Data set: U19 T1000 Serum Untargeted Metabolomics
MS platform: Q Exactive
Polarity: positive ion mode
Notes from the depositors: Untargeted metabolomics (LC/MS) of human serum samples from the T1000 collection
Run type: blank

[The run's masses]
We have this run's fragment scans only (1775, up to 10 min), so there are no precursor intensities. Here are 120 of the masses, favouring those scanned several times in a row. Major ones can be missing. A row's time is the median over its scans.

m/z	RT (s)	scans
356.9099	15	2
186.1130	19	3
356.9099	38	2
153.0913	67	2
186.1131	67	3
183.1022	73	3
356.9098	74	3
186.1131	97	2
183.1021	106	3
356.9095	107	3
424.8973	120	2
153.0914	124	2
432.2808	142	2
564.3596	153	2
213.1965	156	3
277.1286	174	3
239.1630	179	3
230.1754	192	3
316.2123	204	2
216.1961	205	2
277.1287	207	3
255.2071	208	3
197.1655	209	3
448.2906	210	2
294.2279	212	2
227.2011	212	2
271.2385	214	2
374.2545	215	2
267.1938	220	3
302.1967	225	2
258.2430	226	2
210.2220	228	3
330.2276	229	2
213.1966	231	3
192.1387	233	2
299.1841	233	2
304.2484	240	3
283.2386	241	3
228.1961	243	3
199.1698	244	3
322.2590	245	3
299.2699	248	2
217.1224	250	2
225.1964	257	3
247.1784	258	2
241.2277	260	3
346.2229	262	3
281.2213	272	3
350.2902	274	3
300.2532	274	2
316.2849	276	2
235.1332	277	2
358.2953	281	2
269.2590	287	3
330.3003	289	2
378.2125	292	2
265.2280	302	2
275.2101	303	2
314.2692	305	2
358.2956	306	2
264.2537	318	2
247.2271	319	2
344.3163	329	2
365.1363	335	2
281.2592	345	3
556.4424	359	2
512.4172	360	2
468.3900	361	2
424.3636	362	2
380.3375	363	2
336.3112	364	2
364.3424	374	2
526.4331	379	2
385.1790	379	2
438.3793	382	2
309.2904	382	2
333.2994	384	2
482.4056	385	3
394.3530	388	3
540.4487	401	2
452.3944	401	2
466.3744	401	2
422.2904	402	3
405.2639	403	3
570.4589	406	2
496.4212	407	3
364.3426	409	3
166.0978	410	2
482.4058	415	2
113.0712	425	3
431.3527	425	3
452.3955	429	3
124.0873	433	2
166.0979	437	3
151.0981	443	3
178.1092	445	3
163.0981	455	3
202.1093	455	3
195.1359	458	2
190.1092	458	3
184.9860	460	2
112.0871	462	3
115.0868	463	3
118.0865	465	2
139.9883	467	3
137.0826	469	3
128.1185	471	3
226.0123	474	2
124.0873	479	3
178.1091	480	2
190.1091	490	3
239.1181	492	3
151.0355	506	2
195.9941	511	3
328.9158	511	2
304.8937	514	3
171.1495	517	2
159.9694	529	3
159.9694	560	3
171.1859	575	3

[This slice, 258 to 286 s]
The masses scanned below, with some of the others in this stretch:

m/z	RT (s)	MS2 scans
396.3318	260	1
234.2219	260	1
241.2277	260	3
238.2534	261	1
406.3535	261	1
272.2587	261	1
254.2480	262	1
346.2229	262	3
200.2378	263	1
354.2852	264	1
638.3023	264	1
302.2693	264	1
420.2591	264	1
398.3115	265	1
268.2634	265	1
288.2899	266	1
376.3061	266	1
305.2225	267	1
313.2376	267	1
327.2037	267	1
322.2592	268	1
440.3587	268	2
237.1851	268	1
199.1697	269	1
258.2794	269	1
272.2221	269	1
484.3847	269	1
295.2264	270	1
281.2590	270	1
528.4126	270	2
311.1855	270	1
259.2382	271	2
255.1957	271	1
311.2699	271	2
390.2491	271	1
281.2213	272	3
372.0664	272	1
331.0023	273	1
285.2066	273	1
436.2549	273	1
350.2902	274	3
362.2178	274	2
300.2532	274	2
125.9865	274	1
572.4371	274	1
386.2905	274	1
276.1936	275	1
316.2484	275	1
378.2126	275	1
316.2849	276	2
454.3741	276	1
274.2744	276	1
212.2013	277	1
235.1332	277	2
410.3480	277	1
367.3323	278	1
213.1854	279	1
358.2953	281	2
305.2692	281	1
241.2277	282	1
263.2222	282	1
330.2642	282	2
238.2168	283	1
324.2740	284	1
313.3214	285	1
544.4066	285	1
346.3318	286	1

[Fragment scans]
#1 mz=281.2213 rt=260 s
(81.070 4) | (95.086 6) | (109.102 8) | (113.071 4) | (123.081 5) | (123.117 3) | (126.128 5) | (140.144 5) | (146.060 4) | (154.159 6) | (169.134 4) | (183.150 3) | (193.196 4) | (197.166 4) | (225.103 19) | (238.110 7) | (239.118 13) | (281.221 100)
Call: Low-mass fragments fit 169.134 C9H17N2O+, 154.159 C10H20N+, 140.144 C9H18N+, 126.128 C8H16N+, 123.117 C9H15+, 113.071 C5H9N2O+, 109.102 C8H13+, 95.086 C7H11+, 81.070 C6H9+. No confident formula. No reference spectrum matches.

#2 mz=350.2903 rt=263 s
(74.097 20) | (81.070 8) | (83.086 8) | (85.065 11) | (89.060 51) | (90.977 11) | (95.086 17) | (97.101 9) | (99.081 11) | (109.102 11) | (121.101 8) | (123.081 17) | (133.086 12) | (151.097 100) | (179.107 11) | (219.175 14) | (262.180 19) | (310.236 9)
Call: Ion formula probably C18H40NO5+.
Annotated peaks:
  81.070: C6H9+
  83.086: C6H11+
  85.065: C5H9O+
  95.086: C7H11+
  97.101: C7H13+
  99.081: C6H11O+
  109.102: C8H13+
  121.101: C9H13+
  151.097: C6H15O4+
  179.107: C11H15O2+
  219.175: C15H23O+

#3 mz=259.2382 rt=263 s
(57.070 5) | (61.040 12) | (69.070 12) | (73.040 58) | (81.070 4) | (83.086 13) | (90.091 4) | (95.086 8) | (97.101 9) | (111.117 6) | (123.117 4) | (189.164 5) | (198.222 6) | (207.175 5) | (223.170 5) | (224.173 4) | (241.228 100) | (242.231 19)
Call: Likely formula C14H30N2O2 ([M+H]+, ion C14H31N2O2+).
Annotated peaks:
  57.070: C4H9+
  69.070: C5H9+
  73.040: C2H5N2O+
  81.070: C6H9+
  83.086: C6H11+
  90.091: C4H12NO+
  95.086: C7H11+
  97.101: C7H13+
  111.117: C8H15+
  123.117: C9H15+
  198.222: C13H28N+ (CH3NO2 lost)
  241.228: C14H29N2O+ (H2O lost)

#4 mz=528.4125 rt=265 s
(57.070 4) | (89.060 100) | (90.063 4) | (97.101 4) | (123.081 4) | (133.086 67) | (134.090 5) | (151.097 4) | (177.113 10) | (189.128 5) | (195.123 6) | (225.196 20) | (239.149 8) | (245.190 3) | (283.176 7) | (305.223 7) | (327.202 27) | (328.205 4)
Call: Likely formula C26H54O9 ([M+NH4]+, ion C26H58NO9+).
Annotated peaks:
  57.070: C4H9+
  89.060: C4H9O2+
  97.101: C7H13+
  133.086: C6H13O3+
  177.113: C8H17O4+
  189.128: C13H17O+
  195.123: C8H19O5+
  239.149: C10H23O6+
  283.176: C12H27O7+
  327.202: C14H31O8+
Candidates for C26H54O9 [M+NH4]+, with the chance of each:
  CCCCCCCCCCC(O)COCCOCCOCCOCCOCCOCCOCCO: 15%
  OCCCCCCCCCCCCOCCOCCOCCOCCOCCOCCOCCO (in silico): 5%
  CCCCCCCCCCCC(O)OCCOCCOCCOCCOCCOCCOCCO (in silico): 3%
  not listed: 77%

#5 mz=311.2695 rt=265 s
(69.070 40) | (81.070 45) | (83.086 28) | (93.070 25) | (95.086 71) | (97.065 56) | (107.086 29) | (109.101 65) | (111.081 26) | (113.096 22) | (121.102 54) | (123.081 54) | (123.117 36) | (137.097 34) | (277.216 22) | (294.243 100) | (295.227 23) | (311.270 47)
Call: The ion is C18H35N2O2+.
Annotated peaks:
  69.070: C5H9+
  81.070: C6H9+
  83.086: C6H11+
  93.070: C7H9+
  95.086: C7H11+
  97.065: C6H9O+
  107.086: C8H11+
  109.101: C8H13+
  111.081: C7H11O+
  113.096: C7H13O+
  121.102: C9H13+
  123.117: C9H15+
  137.097: C9H13O+
  294.243: C18H32NO2+ (NH3 lost)
  311.270: precursor

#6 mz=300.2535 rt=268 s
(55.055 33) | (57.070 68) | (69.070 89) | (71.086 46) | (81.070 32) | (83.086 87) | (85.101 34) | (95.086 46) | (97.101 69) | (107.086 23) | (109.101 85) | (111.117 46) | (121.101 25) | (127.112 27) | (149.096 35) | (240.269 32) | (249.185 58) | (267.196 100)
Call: The ion is C17H34NO3+.
Annotated peaks:
  55.055: C4H7+
  57.070: C4H9+
  69.070: C5H9+
  71.086: C5H11+
  81.070: C6H9+
  83.086: C6H11+
  85.101: C6H13+
  95.086: C7H11+
  97.101: C7H13+
  107.086: C8H11+
  109.101: C8H13+
  111.117: C8H15+
  121.101: C9H13+
  127.112: C8H15O+
  149.096: C10H13O+

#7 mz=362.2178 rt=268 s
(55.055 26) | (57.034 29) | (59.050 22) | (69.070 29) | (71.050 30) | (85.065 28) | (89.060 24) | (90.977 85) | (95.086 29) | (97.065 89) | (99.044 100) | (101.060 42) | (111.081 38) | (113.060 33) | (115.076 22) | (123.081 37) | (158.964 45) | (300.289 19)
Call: Likely formula C17H28O7 ([M+NH4]+, ion C17H32NO7+).
Annotated peaks:
  55.055: C4H7+
  57.034: C3H5O+
  59.050: C3H7O+
  69.070: C5H9+
  71.050: C4H7O+
  85.065: C5H9O+
  89.060: C4H9O2+
  95.086: C7H11+
  97.065: C6H9O+
  99.044: C5H7O2+
  101.060: C5H9O2+
  111.081: C7H11O+
  113.060: C6H9O2+
  115.076: C6H11O2+

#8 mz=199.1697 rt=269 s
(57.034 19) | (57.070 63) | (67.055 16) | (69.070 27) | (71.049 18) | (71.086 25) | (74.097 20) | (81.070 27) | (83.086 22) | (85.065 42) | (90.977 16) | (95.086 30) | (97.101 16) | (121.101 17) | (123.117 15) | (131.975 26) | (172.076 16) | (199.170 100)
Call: The ion is C12H23O2+. Possibly formed in the source.
Annotated peaks:
  57.034: C3H5O+
  57.070: C4H9+
  67.055: C5H7+
  69.070: C5H9+
  71.049: C4H7O+
  71.086: C5H11+
  81.070: C6H9+
  83.086: C6H11+
  85.065: C5H9O+
  95.086: C7H11+
  97.101: C7H13+
  121.101: C9H13+
  123.117: C9H15+ (C3H8O2 lost)
  199.170: precursor

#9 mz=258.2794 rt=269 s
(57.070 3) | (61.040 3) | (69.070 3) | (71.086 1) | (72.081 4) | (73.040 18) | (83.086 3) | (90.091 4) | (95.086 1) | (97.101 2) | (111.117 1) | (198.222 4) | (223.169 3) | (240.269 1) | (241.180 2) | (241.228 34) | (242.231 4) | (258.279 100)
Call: Ion formula probably C16H36NO+. This scan alone may not settle the call.

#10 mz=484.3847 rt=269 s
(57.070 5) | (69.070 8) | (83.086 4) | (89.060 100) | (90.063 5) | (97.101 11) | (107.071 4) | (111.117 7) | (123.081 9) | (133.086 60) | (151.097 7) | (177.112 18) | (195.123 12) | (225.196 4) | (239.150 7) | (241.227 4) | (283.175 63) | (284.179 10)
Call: Likely formula C24H50O8 ([M+NH4]+, ion C24H54NO8+).
Annotated peaks:
  57.070: C4H9+
  69.070: C5H9+
  83.086: C6H11+
  89.060: C4H9O2+
  97.101: C7H13+
  107.071: C4H11O3+
  111.117: C8H15+
  133.086: C6H13O3+
  151.097: C6H15O4+
  177.112: C8H17O4+
  195.123: C8H19O5+
  239.150: C10H23O6+
  283.175: C12H27O7+
Candidates for C24H50O8 [M+NH4]+, with the chance of each:
  OCCCCCCCCCCCCOCCOCCOCCOCCOCCOCCO: 26%
  CCCCCCCCCCC(O)COCCOCCOCCOCCOCCOCCO: 6%
  not listed: 68%

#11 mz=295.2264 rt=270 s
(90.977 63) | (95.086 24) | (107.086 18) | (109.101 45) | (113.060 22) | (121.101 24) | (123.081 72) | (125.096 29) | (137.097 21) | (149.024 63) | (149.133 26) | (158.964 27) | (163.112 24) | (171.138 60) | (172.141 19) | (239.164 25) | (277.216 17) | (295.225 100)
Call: Precursor loses H2O to 277.216, C4H8 to 239.164. Low-mass fragments fit 171.138 C10H19O2+, 163.112 C11H15O+, 149.133 C11H17+, 137.097 C9H13O+, 125.096 C8H13O+, 121.101 C9H13+, 113.060 C6H9O2+, 109.101 C8H13+, 107.086 C8H11+, 95.086 C7H11+. No confident formula. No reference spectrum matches.

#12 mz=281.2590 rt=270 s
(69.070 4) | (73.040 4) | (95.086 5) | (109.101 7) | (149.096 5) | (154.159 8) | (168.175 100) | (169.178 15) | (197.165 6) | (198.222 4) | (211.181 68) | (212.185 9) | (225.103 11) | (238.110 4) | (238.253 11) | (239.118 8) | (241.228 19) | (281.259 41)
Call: Precursor loses HNCO to 238.253. Low-mass fragments fit 168.175 C11H22N+, 154.159 C10H20N+, 109.101 C8H13+. Formula candidates: C17H33N2O+ 0.30. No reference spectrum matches.

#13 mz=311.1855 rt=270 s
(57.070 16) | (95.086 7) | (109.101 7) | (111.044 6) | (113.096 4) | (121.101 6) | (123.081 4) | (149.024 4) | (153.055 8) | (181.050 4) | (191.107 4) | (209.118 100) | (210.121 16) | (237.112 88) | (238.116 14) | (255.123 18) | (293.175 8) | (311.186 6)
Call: The ion is C17H27O5+.
Annotated peaks:
  57.070: C4H9+
  95.086: C7H11+
  109.101: C8H13+
  111.044: C6H7O2+
  113.096: C7H13O+
  121.101: C9H13+
  149.024: C8H5O3+
  153.055: C8H9O3+
  181.050: C9H9O4+
  191.107: C12H15O2+
  209.118: C12H17O3+
  237.112: C13H17O4+ (C4H10O lost)
  255.123: C13H19O5+ (C4H8 lost)
  293.175: C17H25O4+ (H2O lost)
  311.186: precursor

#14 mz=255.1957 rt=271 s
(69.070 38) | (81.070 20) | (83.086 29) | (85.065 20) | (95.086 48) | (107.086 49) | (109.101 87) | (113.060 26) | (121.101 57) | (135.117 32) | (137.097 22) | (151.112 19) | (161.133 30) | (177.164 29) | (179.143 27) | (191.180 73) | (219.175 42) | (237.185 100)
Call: Likely formula C15H26O3 ([M+H]+, ion C15H27O3+).
Annotated peaks:
  69.070: C5H9+
  81.070: C6H9+
  83.086: C6H11+
  85.065: C5H9O+
  95.086: C7H11+
  107.086: C8H11+
  109.101: C8H13+
  113.060: C6H9O2+
  121.101: C9H13+
  135.117: C10H15+
  137.097: C9H13O+
  151.112: C10H15O+
  161.133: C12H17+
  177.164: C13H21+ (C2H6O3 lost)
  179.143: C12H19O+ (C3H8O2 lost)
  191.180: C14H23+ (CH2O2 + H2O lost)
  219.175: C15H23O+ (2 H2O lost)
  237.185: C15H25O2+ (H2O lost)

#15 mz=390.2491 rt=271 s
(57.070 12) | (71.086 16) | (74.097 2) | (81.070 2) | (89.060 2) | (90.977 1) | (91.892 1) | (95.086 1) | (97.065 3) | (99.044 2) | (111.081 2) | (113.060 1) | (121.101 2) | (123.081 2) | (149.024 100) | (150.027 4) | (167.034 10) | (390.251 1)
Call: Ion formula probably C19H36NO7+. The call may need more than this one scan.
Annotated peaks:
  57.070: C4H9+
  71.086: C5H11+
  149.024: C8H5O3+
  167.034: C8H7O4+
  390.251: precursor

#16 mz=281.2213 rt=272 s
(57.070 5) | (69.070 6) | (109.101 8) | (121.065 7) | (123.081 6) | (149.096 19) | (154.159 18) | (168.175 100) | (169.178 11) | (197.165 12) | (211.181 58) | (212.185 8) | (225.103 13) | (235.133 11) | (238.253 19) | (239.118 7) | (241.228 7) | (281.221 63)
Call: Low-mass fragments fit 168.175 C11H22N+, 154.159 C10H20N+, 149.096 C10H13O+, 121.065 C8H9O+, 109.101 C8H13+, 69.070 C5H9+, 57.070 C4H9+. No confident formula. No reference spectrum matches.

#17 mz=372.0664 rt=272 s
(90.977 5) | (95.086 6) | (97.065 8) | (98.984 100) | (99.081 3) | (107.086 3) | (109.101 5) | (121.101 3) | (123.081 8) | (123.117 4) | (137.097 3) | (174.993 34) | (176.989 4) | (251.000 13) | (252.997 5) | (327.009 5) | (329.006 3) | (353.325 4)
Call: Reads as inorganic or metal-containing ion. This scan alone may not settle the call.

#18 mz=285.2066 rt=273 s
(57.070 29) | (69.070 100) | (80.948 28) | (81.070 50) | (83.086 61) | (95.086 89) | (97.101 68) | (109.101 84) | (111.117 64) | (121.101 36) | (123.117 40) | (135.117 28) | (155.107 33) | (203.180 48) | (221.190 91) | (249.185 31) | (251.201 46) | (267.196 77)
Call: The ion is C16H29O4+.
Annotated peaks:
  57.070: C4H9+
  69.070: C5H9+
  81.070: C6H9+
  83.086: C6H11+
  95.086: C7H11+
  97.101: C7H13+
  109.101: C8H13+
  111.117: C8H15+
  121.101: C9H13+
  123.117: C9H15+
  135.117: C10H15+
  155.107: C9H15O2+
  203.180: C15H23+
  221.190: C15H25O+ (CH2O2 + H2O lost)
  249.185: C16H25O2+ (2 H2O lost)
  267.196: C16H27O3+ (H2O lost)

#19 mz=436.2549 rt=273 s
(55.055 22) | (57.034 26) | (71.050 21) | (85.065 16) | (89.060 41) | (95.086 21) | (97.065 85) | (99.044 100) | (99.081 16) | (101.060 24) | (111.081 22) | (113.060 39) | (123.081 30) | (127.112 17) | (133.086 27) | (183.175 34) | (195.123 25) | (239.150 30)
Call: Likely formula C20H34O9 ([M+NH4]+, ion C20H38NO9+).
Annotated peaks:
  55.055: C4H7+
  57.034: C3H5O+
  71.050: C4H7O+
  85.065: C5H9O+
  89.060: C4H9O2+
  95.086: C7H11+
  97.065: C6H9O+
  99.044: C5H7O2+
  99.081: C6H11O+
  101.060: C5H9O2+
  111.081: C7H11O+
  113.060: C6H9O2+
  127.112: C8H15O+
  133.086: C6H13O3+
  183.175: C12H23O+
  195.123: C8H19O5+
  239.150: C10H23O6+

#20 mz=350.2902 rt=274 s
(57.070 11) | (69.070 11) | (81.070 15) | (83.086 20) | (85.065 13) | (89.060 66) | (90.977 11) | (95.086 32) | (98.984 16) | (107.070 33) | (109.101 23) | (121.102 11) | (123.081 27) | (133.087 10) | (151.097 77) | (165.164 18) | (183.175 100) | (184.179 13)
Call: Likely formula C18H36O5 ([M+NH4]+, ion C18H40NO5+).
Annotated peaks:
  57.070: C4H9+
  69.070: C5H9+
  81.070: C6H9+
  83.086: C6H11+
  85.065: C5H9O+
  95.086: C7H11+
  107.070: C4H11O3+
  109.101: C8H13+
  121.102: C9H13+
  151.097: C6H15O4+
  165.164: C12H21+
  183.175: C12H23O+

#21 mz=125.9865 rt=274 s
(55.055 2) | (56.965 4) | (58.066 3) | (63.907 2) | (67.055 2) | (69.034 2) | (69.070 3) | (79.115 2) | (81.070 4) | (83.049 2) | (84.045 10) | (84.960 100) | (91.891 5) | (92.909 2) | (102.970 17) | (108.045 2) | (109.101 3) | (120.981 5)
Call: Probably not a sample metabolite as such: calcium adduct ion, CaC3H4NO2+.

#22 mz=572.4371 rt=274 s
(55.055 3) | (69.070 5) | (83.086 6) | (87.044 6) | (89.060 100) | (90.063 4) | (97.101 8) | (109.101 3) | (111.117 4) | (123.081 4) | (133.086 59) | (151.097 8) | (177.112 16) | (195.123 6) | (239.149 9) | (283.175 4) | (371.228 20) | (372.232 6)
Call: Likely formula C28H58O10 ([M+NH4]+, ion C28H62NO10+).
Annotated peaks:
  69.070: C5H9+
  83.086: C6H11+
  87.044: C4H7O2+
  89.060: C4H9O2+
  97.101: C7H13+
  133.086: C6H13O3+
  151.097: C6H15O4+
  177.112: C8H17O4+
  195.123: C8H19O5+
  239.149: C10H23O6+
  283.175: C12H27O7+
  371.228: C16H35O9+
Candidates for C28H58O10 [M+NH4]+, with the chance of each:
  CCCCCCCCCCC(O)COCCOCCOCCOCCOCCOCCOCCOCCO: 19%
  OCCCCCCCCCCCCOCCOCCOCCOCCOCCOCCOCCOCCO (in silico): 11%
  not listed: 70%

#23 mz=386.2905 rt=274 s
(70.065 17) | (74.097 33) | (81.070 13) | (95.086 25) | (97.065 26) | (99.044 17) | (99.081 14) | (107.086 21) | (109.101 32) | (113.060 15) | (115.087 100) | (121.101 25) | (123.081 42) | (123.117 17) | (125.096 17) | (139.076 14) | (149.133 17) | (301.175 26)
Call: Ion formula probably C21H40NO5+.
Annotated peaks:
  81.070: C6H9+
  95.086: C7H11+
  97.065: C6H9O+
  99.044: C5H7O2+
  99.081: C6H11O+
  107.086: C8H11+
  109.101: C8H13+
  113.060: C6H9O2+
  121.101: C9H13+
  123.117: C9H15+
  125.096: C8H13O+
  139.076: C8H11O2+
  149.133: C11H17+

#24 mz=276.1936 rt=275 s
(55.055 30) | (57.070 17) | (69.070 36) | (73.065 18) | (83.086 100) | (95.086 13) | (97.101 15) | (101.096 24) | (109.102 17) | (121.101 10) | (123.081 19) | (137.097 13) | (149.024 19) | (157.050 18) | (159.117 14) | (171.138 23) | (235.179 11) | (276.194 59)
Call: The ion is C15H27NNaO2+. This ion alone may not settle the call.
Annotated peaks:
  55.055: C4H7+
  57.070: C4H9+
  69.070: C5H9+
  73.065: C4H9O+
  83.086: C6H11+
  95.086: C7H11+
  97.101: C7H13+
  101.096: C6H13O+
  109.102: C8H13+
  121.101: C9H13+
  137.097: C9H13O+
  159.117: C12H15+
  171.138: C10H19O2+
  276.194: precursor

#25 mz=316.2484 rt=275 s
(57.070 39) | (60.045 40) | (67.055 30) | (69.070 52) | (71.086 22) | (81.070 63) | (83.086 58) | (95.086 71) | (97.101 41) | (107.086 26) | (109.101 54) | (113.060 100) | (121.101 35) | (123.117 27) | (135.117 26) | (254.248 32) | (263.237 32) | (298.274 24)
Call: The ion is C17H34NO4+.
Annotated peaks:
  57.070: C4H9+
  67.055: C5H7+
  69.070: C5H9+
  71.086: C5H11+
  81.070: C6H9+
  83.086: C6H11+
  95.086: C7H11+
  97.101: C7H13+
  107.086: C8H11+
  109.101: C8H13+
  113.060: C6H9O2+
  121.101: C9H13+
  123.117: C9H15+
  135.117: C10H15+
  254.248: C16H32NO+ (CH2O3 lost)

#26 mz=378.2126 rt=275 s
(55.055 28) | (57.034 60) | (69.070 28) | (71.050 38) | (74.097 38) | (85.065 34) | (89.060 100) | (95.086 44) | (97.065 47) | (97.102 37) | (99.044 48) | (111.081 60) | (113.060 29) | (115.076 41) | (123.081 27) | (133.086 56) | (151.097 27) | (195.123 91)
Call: Ion formula probably C17H32NO8+.
Annotated peaks:
  55.055: C4H7+
  57.034: C3H5O+
  69.070: C5H9+
  71.050: C4H7O+
  85.065: C5H9O+
  89.060: C4H9O2+
  95.086: C7H11+
  97.065: C6H9O+
  97.102: C7H13+
  99.044: C5H7O2+
  111.081: C7H11O+
  113.060: C6H9O2+
  115.076: C6H11O2+
  133.086: C6H13O3+
  151.097: C6H15O4+
  195.123: C8H19O5+

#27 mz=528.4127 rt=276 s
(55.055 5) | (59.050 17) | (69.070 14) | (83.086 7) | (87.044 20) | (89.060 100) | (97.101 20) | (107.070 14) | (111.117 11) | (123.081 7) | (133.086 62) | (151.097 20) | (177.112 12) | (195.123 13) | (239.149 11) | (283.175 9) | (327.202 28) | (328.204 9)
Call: Likely formula C26H54O9 ([M+NH4]+, ion C26H58NO9+).
Annotated peaks:
  55.055: C4H7+
  59.050: C3H7O+
  69.070: C5H9+
  83.086: C6H11+
  87.044: C4H7O2+
  89.060: C4H9O2+
  97.101: C7H13+
  107.070: C4H11O3+
  111.117: C8H15+
  133.086: C6H13O3+
  151.097: C6H15O4+
  177.112: C8H17O4+
  195.123: C8H19O5+
  239.149: C10H23O6+
  283.175: C12H27O7+
  327.202: C14H31O8+
Candidates for C26H54O9 [M+NH4]+, with the chance of each:
  CCCCCCCCCCC(O)COCCOCCOCCOCCOCCOCCOCCO: 15%
  OCCCCCCCCCCCCOCCOCCOCCOCCOCCOCCOCCO (in silico): 5%
  CCCCCCCCCCCC(O)OCCOCCOCCOCCOCCOCCOCCO (in silico): 3%
  not listed: 77%

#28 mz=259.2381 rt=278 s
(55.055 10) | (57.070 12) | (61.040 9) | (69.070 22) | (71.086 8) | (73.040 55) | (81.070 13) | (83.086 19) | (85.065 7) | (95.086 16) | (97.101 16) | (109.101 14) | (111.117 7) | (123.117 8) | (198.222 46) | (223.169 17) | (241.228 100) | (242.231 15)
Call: Likely formula C14H30N2O2 ([M+H]+, ion C14H31N2O2+).
Annotated peaks:
  55.055: C4H7+
  57.070: C4H9+
  69.070: C5H9+
  71.086: C5H11+
  73.040: C2H5N2O+
  81.070: C6H9+
  83.086: C6H11+
  85.065: C5H9O+
  95.086: C7H11+
  97.101: C7H13+
  109.101: C8H13+
  111.117: C8H15+
  123.117: C9H15+
  198.222: C13H28N+ (CH3NO2 lost)
  241.228: C14H29N2O+ (H2O lost)

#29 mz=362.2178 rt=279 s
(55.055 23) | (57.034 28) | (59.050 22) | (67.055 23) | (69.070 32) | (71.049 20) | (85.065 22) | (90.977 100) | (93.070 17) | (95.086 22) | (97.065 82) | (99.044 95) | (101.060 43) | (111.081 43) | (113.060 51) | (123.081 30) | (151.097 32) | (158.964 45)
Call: Likely formula C17H28O7 ([M+NH4]+, ion C17H32NO7+).
Annotated peaks:
  55.055: C4H7+
  57.034: C3H5O+
  59.050: C3H7O+
  67.055: C5H7+
  69.070: C5H9+
  71.049: C4H7O+
  85.065: C5H9O+
  93.070: C7H9+
  95.086: C7H11+
  97.065: C6H9O+
  99.044: C5H7O2+
  101.060: C5H9O2+
  111.081: C7H11O+
  113.060: C6H9O2+
  151.097: C6H15O4+

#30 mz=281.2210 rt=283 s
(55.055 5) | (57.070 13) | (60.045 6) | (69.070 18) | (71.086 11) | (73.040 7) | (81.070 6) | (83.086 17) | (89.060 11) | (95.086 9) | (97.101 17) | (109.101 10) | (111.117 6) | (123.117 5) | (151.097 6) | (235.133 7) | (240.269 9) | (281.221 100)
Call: Likely formula C14H30N2O2 ([M+Na]+, ion C14H30N2NaO2+). This ion alone may not settle the call.
Annotated peaks:
  55.055: C4H7+
  57.070: C4H9+
  60.045: C2H6NO+
  69.070: C5H9+
  71.086: C5H11+
  73.040: C2H5N2O+
  81.070: C6H9+
  83.086: C6H11+
  95.086: C7H11+
  97.101: C7H13+
  109.101: C8H13+
  111.117: C8H15+
  123.117: C9H15+
  281.221: precursor

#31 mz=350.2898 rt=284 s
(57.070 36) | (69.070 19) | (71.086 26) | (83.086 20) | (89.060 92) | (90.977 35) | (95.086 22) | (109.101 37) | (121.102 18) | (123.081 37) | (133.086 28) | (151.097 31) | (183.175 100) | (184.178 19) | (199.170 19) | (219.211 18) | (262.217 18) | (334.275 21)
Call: Likely formula C18H36O5 ([M+NH4]+, ion C18H40NO5+).
Annotated peaks:
  57.070: C4H9+
  69.070: C5H9+
  71.086: C5H11+
  83.086: C6H11+
  95.086: C7H11+
  109.101: C8H13+
  121.102: C9H13+
  151.097: C6H15O4+
  183.175: C12H23O+
  219.211: C16H27+
  262.217: C17H28NO+

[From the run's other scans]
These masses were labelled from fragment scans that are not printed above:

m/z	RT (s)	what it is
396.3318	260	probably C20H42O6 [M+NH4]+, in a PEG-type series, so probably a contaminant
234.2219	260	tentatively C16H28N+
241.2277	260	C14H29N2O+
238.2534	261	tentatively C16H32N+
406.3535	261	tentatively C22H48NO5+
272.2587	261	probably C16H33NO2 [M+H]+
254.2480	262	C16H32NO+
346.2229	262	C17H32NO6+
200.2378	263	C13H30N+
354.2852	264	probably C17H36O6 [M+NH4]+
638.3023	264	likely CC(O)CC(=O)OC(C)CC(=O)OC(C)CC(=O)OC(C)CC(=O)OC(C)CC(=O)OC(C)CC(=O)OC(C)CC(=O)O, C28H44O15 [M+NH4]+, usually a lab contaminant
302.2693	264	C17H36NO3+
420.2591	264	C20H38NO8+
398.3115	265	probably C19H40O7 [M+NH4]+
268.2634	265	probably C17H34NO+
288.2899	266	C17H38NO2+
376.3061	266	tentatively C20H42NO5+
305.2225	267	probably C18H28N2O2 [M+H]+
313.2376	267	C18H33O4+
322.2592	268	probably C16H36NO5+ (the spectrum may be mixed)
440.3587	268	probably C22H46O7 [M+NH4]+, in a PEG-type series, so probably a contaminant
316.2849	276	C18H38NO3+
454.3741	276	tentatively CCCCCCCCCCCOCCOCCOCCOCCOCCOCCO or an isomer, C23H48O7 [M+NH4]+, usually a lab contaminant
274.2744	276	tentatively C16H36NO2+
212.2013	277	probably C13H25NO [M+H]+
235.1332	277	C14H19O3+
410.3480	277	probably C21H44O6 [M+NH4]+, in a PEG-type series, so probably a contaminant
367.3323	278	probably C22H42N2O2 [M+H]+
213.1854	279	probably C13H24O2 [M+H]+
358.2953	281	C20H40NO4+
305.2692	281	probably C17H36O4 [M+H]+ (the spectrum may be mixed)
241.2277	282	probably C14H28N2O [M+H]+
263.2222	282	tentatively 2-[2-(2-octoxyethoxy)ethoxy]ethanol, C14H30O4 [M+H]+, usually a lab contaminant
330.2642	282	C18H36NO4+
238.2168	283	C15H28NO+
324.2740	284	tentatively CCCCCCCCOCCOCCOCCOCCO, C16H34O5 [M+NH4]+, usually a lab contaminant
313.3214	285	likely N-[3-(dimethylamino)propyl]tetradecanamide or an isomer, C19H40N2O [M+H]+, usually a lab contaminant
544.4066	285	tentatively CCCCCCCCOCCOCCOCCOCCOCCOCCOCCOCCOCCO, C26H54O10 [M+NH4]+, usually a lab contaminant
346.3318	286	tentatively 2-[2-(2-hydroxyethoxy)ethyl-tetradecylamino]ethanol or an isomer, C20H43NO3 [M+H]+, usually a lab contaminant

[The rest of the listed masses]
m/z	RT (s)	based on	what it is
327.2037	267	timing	probably [M+Na]+ of the molecule that gives 305.2225 (C18H28N2O2)
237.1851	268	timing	probably [M+H-H2O]+ of the molecule that gives 255.1957 (C15H26O3)
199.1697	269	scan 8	C12H23O2+
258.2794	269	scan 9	tentatively C16H36NO+
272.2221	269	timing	probably [M+NH4]+ of the molecule that gives 255.1957 (C15H26O3)
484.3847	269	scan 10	probably C24H50O8 [M+NH4]+, in a PEG-type series, so probably a contaminant
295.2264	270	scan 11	unassigned
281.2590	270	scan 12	unassigned
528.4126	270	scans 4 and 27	probably C26H54O9 [M+NH4]+, in a PEG-type series, so probably a contaminant
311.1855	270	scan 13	C17H27O5+
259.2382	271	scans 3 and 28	probably C14H30N2O2 [M+H]+
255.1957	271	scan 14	probably C15H26O3 [M+H]+
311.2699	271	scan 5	C18H35N2O2+
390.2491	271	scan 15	tentatively C19H36NO7+
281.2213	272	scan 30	probably C14H30N2O2 [M+Na]+
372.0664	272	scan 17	probably an inorganic or metal-containing ion
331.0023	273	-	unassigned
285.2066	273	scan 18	C16H29O4+
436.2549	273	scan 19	probably C20H34O9 [M+NH4]+
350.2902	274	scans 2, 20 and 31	probably C18H36O5 [M+NH4]+
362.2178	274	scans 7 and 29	probably C17H28O7 [M+NH4]+
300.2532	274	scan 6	C17H34NO3+
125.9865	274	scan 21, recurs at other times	probably a calcium adduct ion (perhaps background, or a peak's tail)
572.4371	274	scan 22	probably C28H58O10 [M+NH4]+, in a PEG-type series, so probably a contaminant
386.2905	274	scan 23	tentatively C21H40NO5+
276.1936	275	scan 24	probably C15H27NNaO2+
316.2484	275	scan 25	C17H34NO4+
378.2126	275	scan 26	tentatively C17H32NO8+

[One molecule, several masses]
- At 267 s, 2 masses probably come from one molecule, C18H28N2O2: 305.2225 [M+H]+ and 327.2037 [M+Na]+.
- At 271 s, 3 masses probably come from one molecule, C15H26O3: 255.1957 [M+H]+, 272.2221 [M+NH4]+ and 237.1851 [M+H-H2O]+.